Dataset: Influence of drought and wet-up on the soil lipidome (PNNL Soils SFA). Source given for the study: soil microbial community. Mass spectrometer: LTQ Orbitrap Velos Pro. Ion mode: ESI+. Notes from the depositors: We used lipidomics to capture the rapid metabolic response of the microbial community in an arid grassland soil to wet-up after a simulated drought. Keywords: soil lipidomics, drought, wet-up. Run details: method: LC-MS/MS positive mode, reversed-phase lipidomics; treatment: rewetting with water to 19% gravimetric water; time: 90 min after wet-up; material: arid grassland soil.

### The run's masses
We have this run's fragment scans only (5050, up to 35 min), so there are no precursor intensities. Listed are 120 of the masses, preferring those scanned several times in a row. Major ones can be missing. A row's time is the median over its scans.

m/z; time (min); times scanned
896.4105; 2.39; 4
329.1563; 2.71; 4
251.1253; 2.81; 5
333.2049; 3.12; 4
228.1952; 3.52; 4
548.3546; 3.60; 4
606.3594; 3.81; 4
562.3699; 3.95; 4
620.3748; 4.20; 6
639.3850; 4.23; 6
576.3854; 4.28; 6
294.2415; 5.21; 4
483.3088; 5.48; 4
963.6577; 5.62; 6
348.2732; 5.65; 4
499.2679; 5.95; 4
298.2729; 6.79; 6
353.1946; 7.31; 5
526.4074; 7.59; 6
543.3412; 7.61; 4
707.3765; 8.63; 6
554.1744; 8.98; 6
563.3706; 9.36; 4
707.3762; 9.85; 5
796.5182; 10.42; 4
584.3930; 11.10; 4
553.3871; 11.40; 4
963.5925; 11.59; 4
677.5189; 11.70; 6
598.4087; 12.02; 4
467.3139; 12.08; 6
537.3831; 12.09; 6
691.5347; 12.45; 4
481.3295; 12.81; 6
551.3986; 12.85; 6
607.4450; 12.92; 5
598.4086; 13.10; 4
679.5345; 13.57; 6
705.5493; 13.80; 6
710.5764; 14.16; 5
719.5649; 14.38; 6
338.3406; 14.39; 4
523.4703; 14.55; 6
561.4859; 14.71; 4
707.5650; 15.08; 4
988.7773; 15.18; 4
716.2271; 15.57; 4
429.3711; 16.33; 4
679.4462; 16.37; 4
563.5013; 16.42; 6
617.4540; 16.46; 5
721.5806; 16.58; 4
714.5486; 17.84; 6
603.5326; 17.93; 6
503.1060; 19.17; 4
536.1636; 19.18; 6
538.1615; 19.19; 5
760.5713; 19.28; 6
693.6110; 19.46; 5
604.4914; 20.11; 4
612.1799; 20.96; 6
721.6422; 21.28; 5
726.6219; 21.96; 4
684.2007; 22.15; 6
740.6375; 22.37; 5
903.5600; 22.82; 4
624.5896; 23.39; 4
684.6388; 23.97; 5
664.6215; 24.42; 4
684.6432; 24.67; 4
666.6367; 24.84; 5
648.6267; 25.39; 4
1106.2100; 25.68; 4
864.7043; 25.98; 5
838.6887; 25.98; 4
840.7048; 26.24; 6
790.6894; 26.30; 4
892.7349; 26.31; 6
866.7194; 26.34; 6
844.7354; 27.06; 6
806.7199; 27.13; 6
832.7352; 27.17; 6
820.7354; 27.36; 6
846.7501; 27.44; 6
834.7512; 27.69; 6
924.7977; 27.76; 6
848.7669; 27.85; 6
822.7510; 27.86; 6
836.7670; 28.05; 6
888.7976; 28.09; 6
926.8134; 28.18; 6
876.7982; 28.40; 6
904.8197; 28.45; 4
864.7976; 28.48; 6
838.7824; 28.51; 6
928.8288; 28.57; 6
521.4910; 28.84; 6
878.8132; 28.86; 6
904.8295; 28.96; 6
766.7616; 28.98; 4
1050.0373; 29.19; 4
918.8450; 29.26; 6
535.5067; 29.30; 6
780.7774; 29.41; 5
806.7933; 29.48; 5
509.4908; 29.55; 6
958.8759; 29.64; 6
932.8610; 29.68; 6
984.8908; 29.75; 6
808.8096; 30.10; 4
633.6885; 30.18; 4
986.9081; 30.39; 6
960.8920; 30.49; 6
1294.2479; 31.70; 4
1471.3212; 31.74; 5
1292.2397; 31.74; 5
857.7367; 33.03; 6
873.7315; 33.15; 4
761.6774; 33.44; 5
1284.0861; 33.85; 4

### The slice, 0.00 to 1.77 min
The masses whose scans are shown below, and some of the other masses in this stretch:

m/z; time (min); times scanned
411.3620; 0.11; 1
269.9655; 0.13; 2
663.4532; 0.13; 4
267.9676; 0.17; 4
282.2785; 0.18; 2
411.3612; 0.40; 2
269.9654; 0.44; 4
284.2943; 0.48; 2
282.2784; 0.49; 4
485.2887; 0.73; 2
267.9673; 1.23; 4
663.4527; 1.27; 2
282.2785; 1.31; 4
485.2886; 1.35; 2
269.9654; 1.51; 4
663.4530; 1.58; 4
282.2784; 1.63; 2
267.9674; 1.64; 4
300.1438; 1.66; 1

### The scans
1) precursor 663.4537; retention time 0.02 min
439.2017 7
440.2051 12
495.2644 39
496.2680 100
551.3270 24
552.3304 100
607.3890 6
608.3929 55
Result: Ion formula C42H64O4P+; adduct and structure open. Some main peaks are unassigned, so the spectrum may be mixed.

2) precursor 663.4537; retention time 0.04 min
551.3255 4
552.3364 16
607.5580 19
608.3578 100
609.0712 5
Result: Ion formula C42H64O4P+; adduct and structure open. This scan alone may not settle the call. Some main peaks are unassigned, so the spectrum may be mixed.

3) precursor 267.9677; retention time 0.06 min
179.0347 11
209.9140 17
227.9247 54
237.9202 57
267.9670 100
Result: Reads as inorganic or metal-containing ion. (p = 0.80)

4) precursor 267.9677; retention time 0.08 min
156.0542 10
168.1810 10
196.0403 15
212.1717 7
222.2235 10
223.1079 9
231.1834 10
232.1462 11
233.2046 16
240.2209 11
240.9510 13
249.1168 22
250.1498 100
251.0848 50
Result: Reads as inorganic or metal-containing ion. This scan alone may not settle the call. (p = 0.74)

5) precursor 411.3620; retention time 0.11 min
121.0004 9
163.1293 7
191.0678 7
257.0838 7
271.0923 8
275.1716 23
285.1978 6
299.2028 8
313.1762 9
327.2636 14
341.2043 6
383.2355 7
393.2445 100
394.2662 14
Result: Tentative composition C29H47O+. This scan alone may not settle the call. Some main peaks are unassigned, so the spectrum may be mixed.

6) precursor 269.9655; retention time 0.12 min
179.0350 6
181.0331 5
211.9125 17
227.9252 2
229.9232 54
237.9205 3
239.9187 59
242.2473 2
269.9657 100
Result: Reads as inorganic or metal-containing ion. (p = 0.80)

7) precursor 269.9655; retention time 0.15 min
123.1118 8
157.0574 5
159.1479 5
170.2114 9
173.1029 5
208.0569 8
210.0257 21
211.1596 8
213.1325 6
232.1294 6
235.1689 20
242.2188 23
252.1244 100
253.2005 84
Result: Reads as inorganic or metal-containing ion. This scan alone may not settle the call. (p = 0.78)

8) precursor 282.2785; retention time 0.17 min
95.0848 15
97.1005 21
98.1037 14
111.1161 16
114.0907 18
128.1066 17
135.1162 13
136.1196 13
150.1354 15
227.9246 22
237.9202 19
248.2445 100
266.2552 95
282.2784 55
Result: Ion formula C18H36NO+; adduct and structure open. Some main peaks are unassigned, so the spectrum may be mixed.

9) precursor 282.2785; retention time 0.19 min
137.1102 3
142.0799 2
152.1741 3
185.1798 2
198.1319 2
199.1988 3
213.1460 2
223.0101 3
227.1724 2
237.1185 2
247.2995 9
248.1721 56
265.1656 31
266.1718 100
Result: Tentative composition C18H36NO+. This scan alone may not settle the call. Some main peaks are unassigned, so the spectrum may be mixed.

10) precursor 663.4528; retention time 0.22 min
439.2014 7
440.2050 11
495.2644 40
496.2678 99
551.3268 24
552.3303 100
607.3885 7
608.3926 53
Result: Ion formula C42H64O4P+; adduct and structure open. Some main peaks are unassigned, so the spectrum may be mixed.

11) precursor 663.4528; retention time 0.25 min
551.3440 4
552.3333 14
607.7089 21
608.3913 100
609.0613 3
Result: Ion formula C42H64O4P+; adduct and structure open. This scan alone may not settle the call. Some main peaks are unassigned, so the spectrum may be mixed.

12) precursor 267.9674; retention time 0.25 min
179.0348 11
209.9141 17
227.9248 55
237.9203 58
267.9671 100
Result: Reads as inorganic or metal-containing ion. (p = 0.80)

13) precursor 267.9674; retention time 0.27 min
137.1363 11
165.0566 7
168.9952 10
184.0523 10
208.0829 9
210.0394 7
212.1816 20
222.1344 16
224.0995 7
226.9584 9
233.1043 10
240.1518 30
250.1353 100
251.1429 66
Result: Reads as inorganic or metal-containing ion. This scan alone may not settle the call. (p = 0.78)

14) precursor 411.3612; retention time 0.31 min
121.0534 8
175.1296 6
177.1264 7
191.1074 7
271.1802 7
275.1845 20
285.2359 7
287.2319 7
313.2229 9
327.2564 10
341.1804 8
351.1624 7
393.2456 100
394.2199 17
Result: Tentative composition C29H47O+. This scan alone may not settle the call. Some main peaks are unassigned, so the spectrum may be mixed.

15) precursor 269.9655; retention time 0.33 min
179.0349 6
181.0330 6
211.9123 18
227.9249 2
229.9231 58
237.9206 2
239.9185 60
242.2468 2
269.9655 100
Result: Reads as inorganic or metal-containing ion. (p = 0.80)

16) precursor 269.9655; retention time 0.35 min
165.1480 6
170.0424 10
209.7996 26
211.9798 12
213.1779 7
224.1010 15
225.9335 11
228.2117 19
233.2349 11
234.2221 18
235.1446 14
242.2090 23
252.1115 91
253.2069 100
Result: Reads as inorganic or metal-containing ion. This scan alone may not settle the call. (p = 0.78)

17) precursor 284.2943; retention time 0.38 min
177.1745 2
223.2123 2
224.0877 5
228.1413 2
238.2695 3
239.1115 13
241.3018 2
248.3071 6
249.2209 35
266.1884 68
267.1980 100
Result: Tentative composition C18H38NO+. Some main peaks are unassigned, so the spectrum may be mixed.

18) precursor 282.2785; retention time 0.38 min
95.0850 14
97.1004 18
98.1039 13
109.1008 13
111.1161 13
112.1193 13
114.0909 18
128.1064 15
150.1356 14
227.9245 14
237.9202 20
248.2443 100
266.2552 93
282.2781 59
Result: Ion formula C18H36NO+; adduct and structure open. Some main peaks are unassigned, so the spectrum may be mixed.

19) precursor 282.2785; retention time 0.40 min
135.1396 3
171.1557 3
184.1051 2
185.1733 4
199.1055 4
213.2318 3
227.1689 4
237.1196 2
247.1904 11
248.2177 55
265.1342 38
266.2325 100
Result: Tentative composition C18H36NO+. Some main peaks are unassigned, so the spectrum may be mixed.

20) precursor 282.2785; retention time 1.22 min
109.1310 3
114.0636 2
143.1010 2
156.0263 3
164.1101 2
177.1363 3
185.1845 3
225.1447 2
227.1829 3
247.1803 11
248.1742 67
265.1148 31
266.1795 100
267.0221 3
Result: Tentative composition C18H36NO+. This scan alone may not settle the call. Some main peaks are unassigned, so the spectrum may be mixed.

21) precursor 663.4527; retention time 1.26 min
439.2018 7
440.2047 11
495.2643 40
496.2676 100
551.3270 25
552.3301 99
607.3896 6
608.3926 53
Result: Ion formula C42H64O4P+; adduct and structure open. Some main peaks are unassigned, so the spectrum may be mixed.

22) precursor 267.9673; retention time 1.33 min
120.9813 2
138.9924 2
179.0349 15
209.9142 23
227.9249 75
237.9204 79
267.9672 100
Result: Reads as inorganic or metal-containing ion. (p = 0.80)

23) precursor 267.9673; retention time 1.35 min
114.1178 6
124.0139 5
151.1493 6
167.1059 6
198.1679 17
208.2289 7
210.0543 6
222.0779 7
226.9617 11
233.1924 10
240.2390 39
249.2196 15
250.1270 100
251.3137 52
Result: Reads as inorganic or metal-containing ion. This scan alone may not settle the call. (p = 0.78)

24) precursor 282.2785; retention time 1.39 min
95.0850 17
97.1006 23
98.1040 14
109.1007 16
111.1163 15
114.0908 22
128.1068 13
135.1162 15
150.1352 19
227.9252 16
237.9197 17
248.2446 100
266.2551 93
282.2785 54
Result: Ion formula C18H36NO+; adduct and structure open. Some main peaks are unassigned, so the spectrum may be mixed.

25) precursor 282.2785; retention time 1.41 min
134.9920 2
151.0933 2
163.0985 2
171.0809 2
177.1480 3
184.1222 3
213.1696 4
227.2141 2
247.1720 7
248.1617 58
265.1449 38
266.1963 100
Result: Tentative composition C18H36NO+. This scan alone may not settle the call. Some main peaks are unassigned, so the spectrum may be mixed.

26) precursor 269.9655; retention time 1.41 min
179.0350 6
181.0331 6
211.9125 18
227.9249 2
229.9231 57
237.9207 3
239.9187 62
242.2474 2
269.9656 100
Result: Reads as inorganic or metal-containing ion. (p = 0.80)

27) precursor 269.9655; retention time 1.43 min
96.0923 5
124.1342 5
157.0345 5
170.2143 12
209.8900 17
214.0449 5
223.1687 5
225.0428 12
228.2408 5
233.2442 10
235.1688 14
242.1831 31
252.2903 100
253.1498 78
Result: Reads as inorganic or metal-containing ion. This scan alone may not settle the call. (p = 0.78)

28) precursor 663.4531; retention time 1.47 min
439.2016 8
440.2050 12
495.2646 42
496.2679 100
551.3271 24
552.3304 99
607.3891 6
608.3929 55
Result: Ion formula C42H64O4P+; adduct and structure open. Some main peaks are unassigned, so the spectrum may be mixed.

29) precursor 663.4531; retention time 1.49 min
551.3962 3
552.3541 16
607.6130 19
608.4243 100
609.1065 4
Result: Ion formula C42H64O4P+; adduct and structure open. This scan alone may not settle the call.

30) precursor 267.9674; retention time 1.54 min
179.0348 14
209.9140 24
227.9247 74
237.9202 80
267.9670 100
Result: Reads as inorganic or metal-containing ion. (p = 0.80)

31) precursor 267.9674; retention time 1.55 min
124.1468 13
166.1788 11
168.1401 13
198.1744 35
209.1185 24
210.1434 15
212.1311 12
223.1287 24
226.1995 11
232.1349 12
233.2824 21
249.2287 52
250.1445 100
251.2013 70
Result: Reads as inorganic or metal-containing ion. This scan alone may not settle the call. (p = 0.78)

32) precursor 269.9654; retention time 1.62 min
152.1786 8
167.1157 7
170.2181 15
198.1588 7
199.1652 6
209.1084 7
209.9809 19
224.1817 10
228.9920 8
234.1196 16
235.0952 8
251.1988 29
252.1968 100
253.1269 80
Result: Reads as inorganic or metal-containing ion. This scan alone may not settle the call. (p = 0.78)

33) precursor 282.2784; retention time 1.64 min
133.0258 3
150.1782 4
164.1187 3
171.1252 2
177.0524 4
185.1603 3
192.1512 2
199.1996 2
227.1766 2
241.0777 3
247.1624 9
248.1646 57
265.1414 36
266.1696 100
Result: Tentative composition C18H36NO+. This scan alone may not settle the call. Some main peaks are unassigned, so the spectrum may be mixed.

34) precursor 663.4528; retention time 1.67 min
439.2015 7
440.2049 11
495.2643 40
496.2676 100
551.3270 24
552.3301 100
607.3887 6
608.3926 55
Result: Ion formula C42H64O4P+; adduct and structure open. Some main peaks are unassigned, so the spectrum may be mixed.

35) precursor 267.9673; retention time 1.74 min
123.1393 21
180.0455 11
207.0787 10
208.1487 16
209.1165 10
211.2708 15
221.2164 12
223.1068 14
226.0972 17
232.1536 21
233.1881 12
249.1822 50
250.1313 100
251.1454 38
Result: Reads as inorganic or metal-containing ion. This scan alone may not settle the call. (p = 0.78)

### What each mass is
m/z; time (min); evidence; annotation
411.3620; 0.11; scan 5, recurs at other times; tentatively C29H47O+ (the spectrum may be mixed) (perhaps background, or a peak's tail)
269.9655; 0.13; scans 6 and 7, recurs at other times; probably an inorganic or metal-containing ion (perhaps background, or a peak's tail)
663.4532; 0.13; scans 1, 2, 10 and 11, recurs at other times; probably C42H64O4P+ (the spectrum may be mixed) (perhaps background, or a peak's tail)
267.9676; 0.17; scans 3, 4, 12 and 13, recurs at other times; probably an inorganic or metal-containing ion (perhaps background, or a peak's tail)
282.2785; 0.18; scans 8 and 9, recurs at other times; probably C18H36NO+ (the spectrum may be mixed) (perhaps background, or a peak's tail)
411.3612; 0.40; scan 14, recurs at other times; tentatively C29H47O+ (the spectrum may be mixed) (perhaps background, or a peak's tail)
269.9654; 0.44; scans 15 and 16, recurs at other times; probably an inorganic or metal-containing ion (perhaps background, or a peak's tail)
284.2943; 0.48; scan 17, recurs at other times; tentatively C18H38NO+ (the spectrum may be mixed) (perhaps background, or a peak's tail)
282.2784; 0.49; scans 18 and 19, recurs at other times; probably C18H36NO+ (the spectrum may be mixed) (perhaps background, or a peak's tail)
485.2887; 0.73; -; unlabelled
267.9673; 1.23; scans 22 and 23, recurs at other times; probably an inorganic or metal-containing ion (perhaps background, or a peak's tail)
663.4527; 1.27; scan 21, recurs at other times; probably C42H64O4P+ (the spectrum may be mixed) (perhaps background, or a peak's tail)
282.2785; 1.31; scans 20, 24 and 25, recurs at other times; tentatively C18H36NO+ (the spectrum may be mixed) (perhaps background, or a peak's tail)
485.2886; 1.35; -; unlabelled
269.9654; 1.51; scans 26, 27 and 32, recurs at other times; probably an inorganic or metal-containing ion (perhaps background, or a peak's tail)
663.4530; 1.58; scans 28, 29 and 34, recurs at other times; probably C42H64O4P+ (the spectrum may be mixed) (perhaps background, or a peak's tail)
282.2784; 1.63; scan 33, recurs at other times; tentatively C18H36NO+ (the spectrum may be mixed) (perhaps background, or a peak's tail)
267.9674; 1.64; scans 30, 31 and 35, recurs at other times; probably an inorganic or metal-containing ion (perhaps background, or a peak's tail)
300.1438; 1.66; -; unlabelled